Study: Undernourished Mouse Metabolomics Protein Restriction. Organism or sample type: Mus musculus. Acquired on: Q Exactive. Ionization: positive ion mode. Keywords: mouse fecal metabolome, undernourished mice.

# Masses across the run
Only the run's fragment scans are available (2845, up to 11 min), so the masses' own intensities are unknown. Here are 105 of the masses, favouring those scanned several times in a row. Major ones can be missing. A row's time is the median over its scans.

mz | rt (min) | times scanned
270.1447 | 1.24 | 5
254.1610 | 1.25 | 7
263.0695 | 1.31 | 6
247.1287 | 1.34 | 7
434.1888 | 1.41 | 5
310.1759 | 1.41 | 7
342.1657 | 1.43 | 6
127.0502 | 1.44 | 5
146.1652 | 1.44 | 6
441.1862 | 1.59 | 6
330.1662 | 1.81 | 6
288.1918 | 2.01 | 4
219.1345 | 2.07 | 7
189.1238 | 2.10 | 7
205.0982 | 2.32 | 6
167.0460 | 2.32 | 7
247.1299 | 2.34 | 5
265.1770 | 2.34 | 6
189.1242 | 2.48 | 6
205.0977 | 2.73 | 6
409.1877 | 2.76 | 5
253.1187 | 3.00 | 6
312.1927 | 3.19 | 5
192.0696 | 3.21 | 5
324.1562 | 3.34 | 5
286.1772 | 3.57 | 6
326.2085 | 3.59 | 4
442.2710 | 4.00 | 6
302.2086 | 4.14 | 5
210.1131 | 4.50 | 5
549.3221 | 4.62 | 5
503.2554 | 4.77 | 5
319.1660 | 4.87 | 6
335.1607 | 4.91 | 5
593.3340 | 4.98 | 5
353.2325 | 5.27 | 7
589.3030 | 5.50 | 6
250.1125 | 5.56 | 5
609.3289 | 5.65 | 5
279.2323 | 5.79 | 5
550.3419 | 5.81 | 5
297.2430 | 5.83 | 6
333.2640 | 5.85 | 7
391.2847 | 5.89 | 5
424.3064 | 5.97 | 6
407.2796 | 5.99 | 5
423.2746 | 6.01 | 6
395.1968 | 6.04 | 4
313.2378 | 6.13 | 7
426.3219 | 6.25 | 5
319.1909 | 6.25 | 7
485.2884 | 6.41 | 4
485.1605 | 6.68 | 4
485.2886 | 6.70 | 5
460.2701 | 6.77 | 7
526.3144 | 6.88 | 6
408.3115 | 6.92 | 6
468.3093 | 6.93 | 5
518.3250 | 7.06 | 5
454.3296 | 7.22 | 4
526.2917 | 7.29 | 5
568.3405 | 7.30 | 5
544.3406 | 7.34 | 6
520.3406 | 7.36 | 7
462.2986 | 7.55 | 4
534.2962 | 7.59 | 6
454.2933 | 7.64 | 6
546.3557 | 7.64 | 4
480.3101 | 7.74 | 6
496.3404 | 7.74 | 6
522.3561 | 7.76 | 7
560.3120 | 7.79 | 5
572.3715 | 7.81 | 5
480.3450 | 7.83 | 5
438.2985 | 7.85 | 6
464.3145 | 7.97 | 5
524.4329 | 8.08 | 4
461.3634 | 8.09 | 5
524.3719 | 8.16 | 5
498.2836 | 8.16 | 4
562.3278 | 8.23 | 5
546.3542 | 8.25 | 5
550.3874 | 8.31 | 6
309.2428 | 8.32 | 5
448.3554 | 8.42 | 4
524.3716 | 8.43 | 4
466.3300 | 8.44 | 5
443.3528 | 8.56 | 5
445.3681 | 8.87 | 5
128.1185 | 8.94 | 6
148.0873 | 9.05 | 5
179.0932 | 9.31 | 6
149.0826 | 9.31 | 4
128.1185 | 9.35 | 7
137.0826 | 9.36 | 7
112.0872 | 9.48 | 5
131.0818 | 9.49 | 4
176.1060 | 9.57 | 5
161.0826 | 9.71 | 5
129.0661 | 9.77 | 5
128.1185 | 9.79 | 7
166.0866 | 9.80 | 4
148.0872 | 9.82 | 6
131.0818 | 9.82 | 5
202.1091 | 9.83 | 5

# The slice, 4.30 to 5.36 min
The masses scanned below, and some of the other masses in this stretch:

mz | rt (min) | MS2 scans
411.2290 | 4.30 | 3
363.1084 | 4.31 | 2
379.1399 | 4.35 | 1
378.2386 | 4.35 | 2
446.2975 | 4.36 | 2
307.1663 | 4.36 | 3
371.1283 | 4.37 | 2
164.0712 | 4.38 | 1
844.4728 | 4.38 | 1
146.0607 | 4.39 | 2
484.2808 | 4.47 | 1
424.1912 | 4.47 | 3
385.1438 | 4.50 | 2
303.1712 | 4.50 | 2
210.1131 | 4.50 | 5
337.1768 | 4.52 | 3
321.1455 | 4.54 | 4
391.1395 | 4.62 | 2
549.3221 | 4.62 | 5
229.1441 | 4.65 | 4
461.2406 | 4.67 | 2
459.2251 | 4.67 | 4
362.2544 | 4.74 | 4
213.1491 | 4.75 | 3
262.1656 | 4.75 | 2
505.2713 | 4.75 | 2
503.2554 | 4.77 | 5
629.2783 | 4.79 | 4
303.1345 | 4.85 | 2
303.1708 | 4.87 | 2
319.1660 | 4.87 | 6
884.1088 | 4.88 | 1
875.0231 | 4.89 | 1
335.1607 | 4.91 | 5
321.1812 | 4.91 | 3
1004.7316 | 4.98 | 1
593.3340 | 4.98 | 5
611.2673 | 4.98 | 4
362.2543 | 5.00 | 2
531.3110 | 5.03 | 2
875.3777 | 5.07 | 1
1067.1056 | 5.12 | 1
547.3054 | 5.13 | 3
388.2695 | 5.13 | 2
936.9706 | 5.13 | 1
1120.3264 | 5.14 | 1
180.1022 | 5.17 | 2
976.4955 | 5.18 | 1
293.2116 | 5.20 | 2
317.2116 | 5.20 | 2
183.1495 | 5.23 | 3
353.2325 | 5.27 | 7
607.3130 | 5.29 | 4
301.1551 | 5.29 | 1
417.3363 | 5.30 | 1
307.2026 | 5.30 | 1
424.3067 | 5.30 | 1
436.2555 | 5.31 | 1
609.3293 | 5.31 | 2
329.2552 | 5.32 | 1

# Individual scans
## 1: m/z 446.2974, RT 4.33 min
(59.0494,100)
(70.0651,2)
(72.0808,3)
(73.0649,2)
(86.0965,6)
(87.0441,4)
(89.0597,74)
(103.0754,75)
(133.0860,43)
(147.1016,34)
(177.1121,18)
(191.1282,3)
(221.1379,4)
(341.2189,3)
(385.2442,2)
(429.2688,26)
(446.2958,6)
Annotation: Likely nonaethylene glycol monomethyl ether, COCCOCCOCCOCCOCCOCCOCCOCCOCCO (C19H40O10, [M+NH4]+). Class: Organooxygen compounds.
Structure candidates for C19H40O10 [M+NH4]+, most likely first:
nonaethylene glycol monomethyl ether, COCCOCCOCCOCCOCCOCCOCCOCCOCCO 74%
not listed 26%
Peaks:
59.0494 C3H7O+
87.0441 C4H7O2+
89.0597 C4H9O2+
103.0754 C5H11O2+ (piece *CCOCCOC)
133.0860 C6H13O3+
147.1016 C7H15O3+ (piece *CCOCCOCCOC)
177.1121 C8H17O4+
221.1379 C10H21O5+
429.2688 C19H41O10+ (NH3 lost)
446.2958 precursor

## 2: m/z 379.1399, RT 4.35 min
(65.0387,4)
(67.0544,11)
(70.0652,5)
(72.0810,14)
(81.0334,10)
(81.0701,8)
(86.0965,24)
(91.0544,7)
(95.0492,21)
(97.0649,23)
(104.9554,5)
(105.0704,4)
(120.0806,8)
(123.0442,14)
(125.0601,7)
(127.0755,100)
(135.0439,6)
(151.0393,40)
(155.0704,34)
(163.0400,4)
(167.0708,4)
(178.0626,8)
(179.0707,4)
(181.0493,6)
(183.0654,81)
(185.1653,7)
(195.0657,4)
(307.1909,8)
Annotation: Small ions: 155.0704 C8H11O3+, 127.0755 C7H11O2+, 125.0601 C7H9O2+, 123.0442 C7H7O2+, 120.0806 C8H10N+, 97.0649 C6H9O+, 95.0492 C6H7O+, 91.0544 C7H7+, 86.0965 C5H12N+, 81.0701 C6H9+, 81.0334 C5H5O+, 72.0810 C4H10N+, 67.0544 C5H7+.

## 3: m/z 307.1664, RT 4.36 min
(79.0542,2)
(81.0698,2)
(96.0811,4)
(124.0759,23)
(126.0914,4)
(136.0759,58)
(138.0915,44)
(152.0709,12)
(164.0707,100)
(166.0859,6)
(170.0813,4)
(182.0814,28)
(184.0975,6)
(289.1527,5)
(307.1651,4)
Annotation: Ion formula probably C16H23N2O4+.
Peaks:
96.0811 C6H10N+
124.0759 C7H10NO+
136.0759 C8H10NO+
138.0915 C8H12NO+
152.0709 C8H10NO2+
164.0707 C9H10NO2+
166.0859 C9H12NO2+
170.0813 C8H12NO3+
182.0814 C9H12NO3+
184.0975 C9H14NO3+
307.1651 precursor

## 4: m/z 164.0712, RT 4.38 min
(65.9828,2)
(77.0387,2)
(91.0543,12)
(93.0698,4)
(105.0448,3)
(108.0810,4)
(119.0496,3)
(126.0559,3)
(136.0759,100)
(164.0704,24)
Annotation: The ion is C9H10NO2+.
Peaks:
91.0543 C7H7+ (C2H3NO2 lost)
93.0698 C7H9+ (C2HNO2 lost)
136.0759 C8H10NO+ (CO lost)
164.0704 precursor

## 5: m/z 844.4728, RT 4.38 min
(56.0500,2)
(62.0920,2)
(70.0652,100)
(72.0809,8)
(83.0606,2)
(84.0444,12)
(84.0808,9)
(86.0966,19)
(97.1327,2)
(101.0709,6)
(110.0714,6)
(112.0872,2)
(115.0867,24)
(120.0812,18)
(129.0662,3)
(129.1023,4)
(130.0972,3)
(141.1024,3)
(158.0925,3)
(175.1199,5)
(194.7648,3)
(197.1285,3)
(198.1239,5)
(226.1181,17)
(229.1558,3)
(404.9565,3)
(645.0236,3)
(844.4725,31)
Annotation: Small ions: 120.0812 C8H10N+, 115.0867 C5H11N2O+, 110.0714 C5H8N3+, 101.0709 C4H9N2O+, 86.0966 C5H12N+, 84.0808 C5H10N+, 84.0444 C4H6NO+, 72.0809 C4H10N+, 70.0652 C4H8N+.

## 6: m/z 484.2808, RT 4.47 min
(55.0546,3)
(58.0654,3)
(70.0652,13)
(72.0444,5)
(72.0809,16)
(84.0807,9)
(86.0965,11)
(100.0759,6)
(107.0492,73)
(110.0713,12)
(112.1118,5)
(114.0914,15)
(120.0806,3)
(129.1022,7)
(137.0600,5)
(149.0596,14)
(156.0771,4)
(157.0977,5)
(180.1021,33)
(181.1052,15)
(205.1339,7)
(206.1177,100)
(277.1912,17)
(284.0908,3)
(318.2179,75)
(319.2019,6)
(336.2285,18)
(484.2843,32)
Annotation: [M+H]+ of C27H37N3O5; best candidate, uncertain: CC(=O)NCCCCN(CCCNC(=O)CCc1ccc(O)cc1)C(=O)CCc1ccc(O)cc1.
Structure candidates for C27H37N3O5 [M+H]+, most likely first:
CC(=O)NCCCCN(CCCNC(=O)CCc1ccc(O)cc1)C(=O)CCc1ccc(O)cc1 62%
not listed 38%
Peaks:
70.0652 C4H8N+
72.0444 C3H6NO+
72.0809 C4H10N+
84.0807 C5H10N+
86.0965 C5H12N+
100.0759 C5H10NO+
107.0492 C7H7O+
110.0713 C5H8N3+
112.1118 C7H14N+
114.0914 C6H12NO+
129.1022 C6H13N2O+
137.0600 C8H9O2+
149.0596 C9H9O2+
157.0977 C7H13N2O2+
180.1021 C10H14NO2+
205.1339 C12H17N2O+
206.1177 C12H16NO2+
277.1912 C16H25N2O2+
318.2179 C18H28N3O2+
319.2019 C18H27N2O3+
336.2285 C18H30N3O3+
484.2843 precursor

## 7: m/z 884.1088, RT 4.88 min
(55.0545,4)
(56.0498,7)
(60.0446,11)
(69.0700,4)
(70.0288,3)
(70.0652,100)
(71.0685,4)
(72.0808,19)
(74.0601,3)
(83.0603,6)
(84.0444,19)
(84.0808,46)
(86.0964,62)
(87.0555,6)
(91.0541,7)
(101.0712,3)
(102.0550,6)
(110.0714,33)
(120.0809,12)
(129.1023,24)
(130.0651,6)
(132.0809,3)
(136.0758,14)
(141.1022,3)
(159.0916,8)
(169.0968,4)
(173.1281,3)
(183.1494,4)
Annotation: Small ions: 159.0916 C10H11N2+, 136.0758 C8H10NO+, 130.0651 C9H8N+, 129.1023 C6H13N2O+, 120.0809 C8H10N+, 110.0714 C5H8N3+, 102.0550 C4H8NO2+, 91.0541 C7H7+, 87.0555 C3H7N2O+, 86.0964 C5H12N+, 84.0808 C5H10N+, 84.0444 C4H6NO+, 83.0603 C4H7N2+, 72.0808 C4H10N+, 70.0652 C4H8N+, 60.0446 C2H6NO+, 56.0498 C3H6N+.

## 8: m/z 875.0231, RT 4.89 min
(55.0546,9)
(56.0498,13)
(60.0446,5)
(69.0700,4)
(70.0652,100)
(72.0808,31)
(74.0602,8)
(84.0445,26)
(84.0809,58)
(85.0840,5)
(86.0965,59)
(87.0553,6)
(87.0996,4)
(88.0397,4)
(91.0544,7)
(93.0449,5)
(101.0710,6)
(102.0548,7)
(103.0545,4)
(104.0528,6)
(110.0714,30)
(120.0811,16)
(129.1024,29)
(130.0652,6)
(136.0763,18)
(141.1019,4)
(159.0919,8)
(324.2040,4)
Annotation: Small ions: 159.0919 C10H11N2+, 136.0763 C8H10NO+, 130.0652 C9H8N+, 129.1024 C6H13N2O+, 120.0811 C8H10N+, 110.0714 C5H8N3+, 102.0548 C4H8NO2+, 101.0710 C4H9N2O+, 93.0449 C5H5N2+, 91.0544 C7H7+, 87.0553 C3H7N2O+, 86.0965 C5H12N+, 84.0809 C5H10N+, 84.0445 C4H6NO+, 74.0602 C3H8NO+, 72.0808 C4H10N+, 70.0652 C4H8N+, 56.0498 C3H6N+, 55.0546 C4H7+.

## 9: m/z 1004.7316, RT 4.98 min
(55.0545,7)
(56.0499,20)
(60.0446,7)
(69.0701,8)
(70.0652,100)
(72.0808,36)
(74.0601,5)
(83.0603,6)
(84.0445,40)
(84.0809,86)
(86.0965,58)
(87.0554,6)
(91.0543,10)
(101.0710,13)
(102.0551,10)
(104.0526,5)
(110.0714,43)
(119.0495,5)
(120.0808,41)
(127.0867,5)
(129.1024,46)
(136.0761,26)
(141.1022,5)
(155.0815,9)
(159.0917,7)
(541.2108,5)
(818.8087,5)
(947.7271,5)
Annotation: Small ions: 159.0917 C10H11N2+, 155.0815 C7H11N2O2+, 136.0761 C8H10NO+, 129.1024 C6H13N2O+, 120.0808 C8H10N+, 110.0714 C5H8N3+, 102.0551 C4H8NO2+, 101.0710 C4H9N2O+, 91.0543 C7H7+, 87.0554 C3H7N2O+, 86.0965 C5H12N+, 84.0809 C5H10N+, 84.0445 C4H6NO+, 83.0603 C4H7N2+, 74.0601 C3H8NO+, 72.0808 C4H10N+, 70.0652 C4H8N+, 69.0701 C5H9+, 60.0446 C2H6NO+, 56.0499 C3H6N+, 55.0545 C4H7+.

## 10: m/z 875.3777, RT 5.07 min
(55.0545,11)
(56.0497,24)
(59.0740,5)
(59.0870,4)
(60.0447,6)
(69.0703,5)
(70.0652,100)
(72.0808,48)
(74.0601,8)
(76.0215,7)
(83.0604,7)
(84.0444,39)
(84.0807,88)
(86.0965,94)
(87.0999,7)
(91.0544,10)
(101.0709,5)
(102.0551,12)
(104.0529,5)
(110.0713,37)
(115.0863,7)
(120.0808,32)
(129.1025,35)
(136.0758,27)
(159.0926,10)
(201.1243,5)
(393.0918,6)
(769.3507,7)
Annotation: Small ions: 136.0758 C8H10NO+, 129.1025 C6H13N2O+, 120.0808 C8H10N+, 115.0863 C5H11N2O+, 110.0713 C5H8N3+, 102.0551 C4H8NO2+, 101.0709 C4H9N2O+, 91.0544 C7H7+, 86.0965 C5H12N+, 84.0807 C5H10N+, 84.0444 C4H6NO+, 83.0604 C4H7N2+, 74.0601 C3H8NO+, 72.0808 C4H10N+, 70.0652 C4H8N+, 60.0447 C2H6NO+, 56.0497 C3H6N+, 55.0545 C4H7+.

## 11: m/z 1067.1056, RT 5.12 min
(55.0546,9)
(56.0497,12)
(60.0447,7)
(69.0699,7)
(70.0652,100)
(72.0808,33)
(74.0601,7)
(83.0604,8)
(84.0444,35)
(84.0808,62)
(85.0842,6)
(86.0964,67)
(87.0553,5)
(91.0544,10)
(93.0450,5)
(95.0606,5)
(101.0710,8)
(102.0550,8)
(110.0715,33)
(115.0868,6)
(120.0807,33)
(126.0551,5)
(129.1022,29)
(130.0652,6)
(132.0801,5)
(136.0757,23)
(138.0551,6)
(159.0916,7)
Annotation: Small ions: 159.0916 C10H11N2+, 138.0551 C7H8NO2+, 136.0757 C8H10NO+, 130.0652 C9H8N+, 129.1022 C6H13N2O+, 120.0807 C8H10N+, 115.0868 C5H11N2O+, 110.0715 C5H8N3+, 102.0550 C4H8NO2+, 101.0710 C4H9N2O+, 95.0606 C5H7N2+, 91.0544 C7H7+, 87.0553 C3H7N2O+, 86.0964 C5H12N+, 84.0808 C5H10N+, 84.0444 C4H6NO+, 83.0604 C4H7N2+, 74.0601 C3H8NO+, 72.0808 C4H10N+, 70.0652 C4H8N+, 69.0699 C5H9+, 60.0447 C2H6NO+, 56.0497 C3H6N+, 55.0546 C4H7+.

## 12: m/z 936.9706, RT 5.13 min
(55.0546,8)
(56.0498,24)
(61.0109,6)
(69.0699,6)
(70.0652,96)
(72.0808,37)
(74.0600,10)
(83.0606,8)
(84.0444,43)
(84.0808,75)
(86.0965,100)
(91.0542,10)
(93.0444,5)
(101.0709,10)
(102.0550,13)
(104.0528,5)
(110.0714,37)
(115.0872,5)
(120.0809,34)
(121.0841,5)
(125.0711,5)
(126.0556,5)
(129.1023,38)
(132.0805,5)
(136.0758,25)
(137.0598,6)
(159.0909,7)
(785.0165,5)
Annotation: Small ions: 136.0758 C8H10NO+, 129.1023 C6H13N2O+, 125.0711 C6H9N2O+, 120.0809 C8H10N+, 110.0714 C5H8N3+, 102.0550 C4H8NO2+, 101.0709 C4H9N2O+, 91.0542 C7H7+, 86.0965 C5H12N+, 84.0808 C5H10N+, 84.0444 C4H6NO+, 83.0606 C4H7N2+, 74.0600 C3H8NO+, 72.0808 C4H10N+, 70.0652 C4H8N+, 69.0699 C5H9+, 56.0498 C3H6N+, 55.0546 C4H7+.

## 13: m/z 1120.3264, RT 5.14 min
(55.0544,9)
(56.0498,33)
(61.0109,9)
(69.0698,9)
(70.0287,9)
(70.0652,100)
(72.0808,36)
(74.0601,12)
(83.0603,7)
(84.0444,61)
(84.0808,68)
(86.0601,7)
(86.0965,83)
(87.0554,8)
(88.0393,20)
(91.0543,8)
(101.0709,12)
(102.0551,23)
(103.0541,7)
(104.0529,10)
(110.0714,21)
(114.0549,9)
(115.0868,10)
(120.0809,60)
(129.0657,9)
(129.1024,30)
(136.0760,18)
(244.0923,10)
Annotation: Small ions: 136.0760 C8H10NO+, 129.1024 C6H13N2O+, 129.0657 C5H9N2O2+, 120.0809 C8H10N+, 115.0868 C5H11N2O+, 114.0549 C5H8NO2+, 110.0714 C5H8N3+, 103.0541 C8H7+, 102.0551 C4H8NO2+, 101.0709 C4H9N2O+, 91.0543 C7H7+, 88.0393 C3H6NO2+, 87.0554 C3H7N2O+, 86.0965 C5H12N+, 86.0601 C4H8NO+, 84.0808 C5H10N+, 84.0444 C4H6NO+, 83.0603 C4H7N2+, 74.0601 C3H8NO+, 72.0808 C4H10N+, 70.0652 C4H8N+, 70.0287 C3H4NO+, 69.0698 C5H9+, 56.0498 C3H6N+, 55.0544 C4H7+.

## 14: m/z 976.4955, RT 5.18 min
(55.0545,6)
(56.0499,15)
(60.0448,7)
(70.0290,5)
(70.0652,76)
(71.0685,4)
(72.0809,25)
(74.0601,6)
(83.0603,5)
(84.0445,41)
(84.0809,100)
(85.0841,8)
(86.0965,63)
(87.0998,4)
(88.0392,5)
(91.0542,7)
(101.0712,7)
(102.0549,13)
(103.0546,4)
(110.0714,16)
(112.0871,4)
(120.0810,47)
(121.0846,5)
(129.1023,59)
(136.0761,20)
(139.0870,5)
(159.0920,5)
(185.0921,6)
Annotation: Small ions: 139.0870 C7H11N2O+, 136.0761 C8H10NO+, 129.1023 C6H13N2O+, 120.0810 C8H10N+, 110.0714 C5H8N3+, 102.0549 C4H8NO2+, 101.0712 C4H9N2O+, 91.0542 C7H7+, 86.0965 C5H12N+, 84.0809 C5H10N+, 84.0445 C4H6NO+, 83.0603 C4H7N2+, 74.0601 C3H8NO+, 72.0809 C4H10N+, 70.0652 C4H8N+, 60.0448 C2H6NO+, 56.0499 C3H6N+, 55.0545 C4H7+.

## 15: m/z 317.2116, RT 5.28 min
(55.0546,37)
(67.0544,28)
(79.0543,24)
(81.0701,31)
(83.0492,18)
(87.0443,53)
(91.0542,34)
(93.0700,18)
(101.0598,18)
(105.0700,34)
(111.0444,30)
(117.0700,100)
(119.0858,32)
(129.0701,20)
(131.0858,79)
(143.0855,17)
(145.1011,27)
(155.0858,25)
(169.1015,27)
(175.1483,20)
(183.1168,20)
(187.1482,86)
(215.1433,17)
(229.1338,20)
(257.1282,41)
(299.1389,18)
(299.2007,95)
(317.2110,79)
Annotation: The ion is C20H29O3+.
Peaks:
55.0546 C4H7+
67.0544 C5H7+
79.0543 C6H7+
81.0701 C6H9+
83.0492 C5H7O+
87.0443 C4H7O2+
91.0542 C7H7+
93.0700 C7H9+
101.0598 C5H9O2+
105.0700 C8H9+
111.0444 C6H7O2+
117.0700 C9H9+
119.0858 C9H11+
129.0701 C10H9+
131.0858 C10H11+
143.0855 C11H11+
145.1011 C11H13+
155.0858 C12H11+
169.1015 C13H13+
175.1483 C13H19+
183.1168 C14H15+
187.1482 C14H19+
215.1433 C15H19O+
299.2007 C20H27O2+ (H2O lost)
317.2110 precursor

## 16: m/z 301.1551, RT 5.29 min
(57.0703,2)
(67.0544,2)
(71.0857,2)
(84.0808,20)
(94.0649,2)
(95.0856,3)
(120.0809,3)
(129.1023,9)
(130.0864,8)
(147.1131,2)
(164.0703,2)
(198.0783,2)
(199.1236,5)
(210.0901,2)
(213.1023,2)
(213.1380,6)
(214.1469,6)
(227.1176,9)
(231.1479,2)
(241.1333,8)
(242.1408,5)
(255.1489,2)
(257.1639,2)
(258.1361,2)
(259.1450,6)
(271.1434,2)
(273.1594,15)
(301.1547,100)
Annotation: The ion is C17H21N2O3+.
Structure candidates for C17H20N2O3 [M+H]+, most likely first:
C=CC1=C(C)C(=O)NC1=Cc1[nH]c(C)c(CCC(=O)O)c1C 12%
C=CC1=C(C)C(=Cc2[nH]c(C)c(CCC(=O)O)c2C)NC1=O 4%
not listed 84%
Peaks:
57.0703 C4H9+
67.0544 C5H7+
71.0857 C5H11+
84.0808 C5H10N+
94.0649 C6H8N+
95.0856 C7H11+
120.0809 C8H10N+
129.1023 C6H13N2O+
130.0864 C6H12NO2+
147.1131 C6H15N2O2+
164.0703 C9H10NO2+
199.1236 C13H15N2+
213.1023 C13H13N2O+ (C4H8O2 lost)
213.1380 C14H17N2+ (C3H4O3 lost)
214.1469 C14H18N2+•
227.1176 C14H15N2O+ (C3H6O2 lost)
241.1333 C15H17N2O+ (C2H4O2 lost)
242.1408 C15H18N2O+•
255.1489 C16H19N2O+ (CH2O2 lost)
259.1450 C15H19N2O2+ (C2H2O lost)
271.1434 C16H19N2O2+ (CH2O lost)
273.1594 C16H21N2O2+ (CO lost)
301.1547 precursor

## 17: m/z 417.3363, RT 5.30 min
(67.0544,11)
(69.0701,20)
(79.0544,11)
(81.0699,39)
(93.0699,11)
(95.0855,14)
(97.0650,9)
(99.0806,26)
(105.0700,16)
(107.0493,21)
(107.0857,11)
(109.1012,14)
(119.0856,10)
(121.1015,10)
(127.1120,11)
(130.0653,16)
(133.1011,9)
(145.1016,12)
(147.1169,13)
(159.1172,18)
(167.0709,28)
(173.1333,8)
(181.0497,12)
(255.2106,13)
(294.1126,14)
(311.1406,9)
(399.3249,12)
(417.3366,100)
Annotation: The ion is C27H45O3+. Class: Steroids and steroid derivatives.
Peaks:
67.0544 C5H7+
69.0701 C5H9+
79.0544 C6H7+
81.0699 C6H9+
93.0699 C7H9+
95.0855 C7H11+
97.0650 C6H9O+
99.0806 C6H11O+
105.0700 C8H9+
107.0493 C7H7O+
107.0857 C8H11+
109.1012 C8H13+
119.0856 C9H11+
121.1015 C9H13+
127.1120 C8H15O+
133.1011 C10H13+
145.1016 C11H13+
147.1169 C11H15+
159.1172 C12H15+
167.0709 C9H11O3+
173.1333 C13H17+
255.2106 C19H27+
399.3249 C27H43O2+ (H2O lost)
417.3366 precursor

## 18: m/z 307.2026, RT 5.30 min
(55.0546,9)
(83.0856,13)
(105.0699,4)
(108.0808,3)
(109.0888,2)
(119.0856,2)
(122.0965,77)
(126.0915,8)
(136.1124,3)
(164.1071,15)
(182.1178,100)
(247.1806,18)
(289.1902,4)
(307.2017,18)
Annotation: Ion formula probably C17H27N2O3+.
Peaks:
55.0546 C4H7+
83.0856 C6H11+
122.0965 C8H12N+
126.0915 C7H12NO+
164.1071 C10H14NO+
182.1178 C10H16NO2+
247.1806 C15H23N2O+ (C2H4O2 lost)
307.2017 precursor

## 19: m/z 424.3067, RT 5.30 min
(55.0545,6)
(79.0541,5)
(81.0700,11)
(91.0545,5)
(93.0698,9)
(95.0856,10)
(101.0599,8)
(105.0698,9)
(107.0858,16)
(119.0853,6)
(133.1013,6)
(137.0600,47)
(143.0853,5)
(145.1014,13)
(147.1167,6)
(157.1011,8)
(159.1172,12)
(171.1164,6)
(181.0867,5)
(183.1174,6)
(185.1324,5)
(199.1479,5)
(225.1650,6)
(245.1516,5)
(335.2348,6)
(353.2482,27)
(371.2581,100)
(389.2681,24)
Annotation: [M+NH4]+ of C24H38O5. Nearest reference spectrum 3-Dehydrocholic acid, CC(CCC(=O)O)C1CCC2C3C(O)CC4CC(=O)CCC4(C)C3CC(O)C12C; the fit is partial, so an isomer is as likely.
Peaks:
55.0545 C4H7+
79.0541 C6H7+
81.0700 C6H9+
91.0545 C7H7+
93.0698 C7H9+
95.0856 C7H11+
101.0599 C5H9O2+
105.0698 C8H9+
107.0858 C8H11+
119.0853 C9H11+
133.1013 C10H13+
143.0853 C11H11+
145.1014 C11H13+
147.1167 C11H15+
157.1011 C12H13+
159.1172 C12H15+
171.1164 C13H15+
183.1174 C14H15+
185.1324 C14H17+
199.1479 C15H19+
353.2482 C24H33O2+
371.2581 C24H35O3+ (2 H2O + NH3 lost)

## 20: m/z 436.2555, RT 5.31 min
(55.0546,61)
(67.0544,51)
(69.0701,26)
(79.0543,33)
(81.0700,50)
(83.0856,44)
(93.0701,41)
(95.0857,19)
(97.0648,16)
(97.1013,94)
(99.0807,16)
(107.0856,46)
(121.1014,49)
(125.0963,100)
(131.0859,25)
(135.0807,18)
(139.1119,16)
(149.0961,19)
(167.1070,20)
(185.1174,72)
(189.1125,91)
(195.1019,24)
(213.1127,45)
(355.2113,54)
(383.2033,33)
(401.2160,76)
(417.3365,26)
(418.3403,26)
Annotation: Likely formula C20H34O9 ([M+NH4]+, ion C20H38NO9+).
Peaks:
55.0546 C4H7+
67.0544 C5H7+
69.0701 C5H9+
79.0543 C6H7+
81.0700 C6H9+
83.0856 C6H11+
93.0701 C7H9+
95.0857 C7H11+
97.0648 C6H9O+
97.1013 C7H13+
99.0807 C6H11O+
107.0856 C8H11+
121.1014 C9H13+
125.0963 C8H13O+
131.0859 C10H11+
135.0807 C9H11O+
139.1119 C9H15O+
149.0961 C10H13O+
167.1070 C10H15O2+
185.1174 C10H17O3+
189.1125 C9H17O4+
195.1019 C11H15O3+
213.1127 C11H17O4+
355.2113 C19H31O6+
401.2160 C20H33O8+ (H2O + NH3 lost)

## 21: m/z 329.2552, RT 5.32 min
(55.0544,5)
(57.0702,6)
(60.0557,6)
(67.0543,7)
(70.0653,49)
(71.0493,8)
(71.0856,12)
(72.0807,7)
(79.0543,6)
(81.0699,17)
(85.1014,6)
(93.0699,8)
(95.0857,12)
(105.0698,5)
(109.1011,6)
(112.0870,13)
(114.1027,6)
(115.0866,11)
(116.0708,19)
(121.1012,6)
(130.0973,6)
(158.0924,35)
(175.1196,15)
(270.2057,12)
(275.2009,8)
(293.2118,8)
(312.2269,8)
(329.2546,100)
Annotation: Formula C16H32N4O3, ion [M+H]+. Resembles C10:0 N-Acyl Arginine (CCCCCCCCCC(=O)NC(CCCN=C(N)N)C(=O)O) but not peak for peak; possibly an isomer.
Peaks:
55.0544 C4H7+
57.0702 C4H9+
67.0543 C5H7+
70.0653 C4H8N+
71.0493 C4H7O+
71.0856 C5H11+
72.0807 C4H10N+
81.0699 C6H9+
85.1014 C6H13+
95.0857 C7H11+
112.0870 C5H10N3+
114.1027 C5H12N3+
115.0866 C5H11N2O+
116.0708 C5H10NO2+
130.0973 C5H12N3O+
158.0924 C6H12N3O2+
175.1196 C6H15N4O2+
270.2057 C15H28NO3+ (CH5N3 lost)
329.2546 precursor

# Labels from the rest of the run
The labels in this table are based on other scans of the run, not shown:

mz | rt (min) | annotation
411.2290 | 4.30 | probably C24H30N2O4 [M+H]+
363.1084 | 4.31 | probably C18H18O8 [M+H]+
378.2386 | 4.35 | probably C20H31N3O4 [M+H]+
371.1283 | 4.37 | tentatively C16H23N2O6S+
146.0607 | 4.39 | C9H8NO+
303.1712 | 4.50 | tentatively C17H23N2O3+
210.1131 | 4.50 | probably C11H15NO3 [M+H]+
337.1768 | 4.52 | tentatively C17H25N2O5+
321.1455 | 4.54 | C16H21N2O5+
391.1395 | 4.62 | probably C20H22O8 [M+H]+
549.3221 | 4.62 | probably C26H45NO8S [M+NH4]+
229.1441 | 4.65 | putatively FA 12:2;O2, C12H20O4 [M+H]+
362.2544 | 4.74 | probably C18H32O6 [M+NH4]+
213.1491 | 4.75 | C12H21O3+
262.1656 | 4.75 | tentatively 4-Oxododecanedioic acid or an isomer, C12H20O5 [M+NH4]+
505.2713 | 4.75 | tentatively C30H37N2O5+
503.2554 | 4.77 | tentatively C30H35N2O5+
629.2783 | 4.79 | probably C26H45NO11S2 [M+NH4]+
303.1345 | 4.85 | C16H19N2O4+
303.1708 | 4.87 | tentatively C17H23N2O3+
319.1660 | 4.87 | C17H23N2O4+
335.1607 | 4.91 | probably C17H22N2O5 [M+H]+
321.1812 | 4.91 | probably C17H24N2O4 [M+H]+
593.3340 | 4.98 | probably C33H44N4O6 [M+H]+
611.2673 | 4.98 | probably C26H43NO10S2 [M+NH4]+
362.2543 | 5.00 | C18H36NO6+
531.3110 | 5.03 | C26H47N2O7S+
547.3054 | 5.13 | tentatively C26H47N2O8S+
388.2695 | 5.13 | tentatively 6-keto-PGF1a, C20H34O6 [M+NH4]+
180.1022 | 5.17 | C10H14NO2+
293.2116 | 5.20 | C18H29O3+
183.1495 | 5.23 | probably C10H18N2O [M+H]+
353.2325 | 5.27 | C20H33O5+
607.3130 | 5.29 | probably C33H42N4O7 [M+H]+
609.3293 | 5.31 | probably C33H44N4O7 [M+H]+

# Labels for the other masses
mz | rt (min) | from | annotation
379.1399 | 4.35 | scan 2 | no label
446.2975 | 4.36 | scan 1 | likely nonaethylene glycol monomethyl ether, C19H40O10 [M+NH4]+, usually a lab contaminant
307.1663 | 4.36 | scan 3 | tentatively C16H23N2O4+
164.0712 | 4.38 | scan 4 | C9H10NO2+
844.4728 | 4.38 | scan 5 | no label
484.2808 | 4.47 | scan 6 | tentatively CC(=O)NCCCCN(CCCNC(=O)CCc1ccc(O)cc1)C(=O)CCc1ccc(O)cc1, C27H37N3O5 [M+H]+
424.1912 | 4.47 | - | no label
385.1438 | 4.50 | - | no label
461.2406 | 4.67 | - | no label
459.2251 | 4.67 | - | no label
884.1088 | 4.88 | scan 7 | no label
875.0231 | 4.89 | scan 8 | no label
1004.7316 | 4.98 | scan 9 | no label
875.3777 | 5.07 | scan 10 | no label
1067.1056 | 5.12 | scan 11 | no label
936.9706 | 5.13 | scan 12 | no label
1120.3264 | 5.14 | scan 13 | no label
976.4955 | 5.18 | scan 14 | no label
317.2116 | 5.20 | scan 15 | C20H29O3+
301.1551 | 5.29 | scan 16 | C17H21N2O3+
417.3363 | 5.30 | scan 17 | C27H45O3+
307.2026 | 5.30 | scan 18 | tentatively C17H27N2O3+
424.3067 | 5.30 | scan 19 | tentatively 3-Dehydrocholic acid or an isomer, C24H38O5 [M+NH4]+
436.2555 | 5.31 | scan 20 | probably C20H34O9 [M+NH4]+
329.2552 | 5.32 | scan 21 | tentatively C10:0 N-Acyl Arginine or an isomer, C16H32N4O3 [M+H]+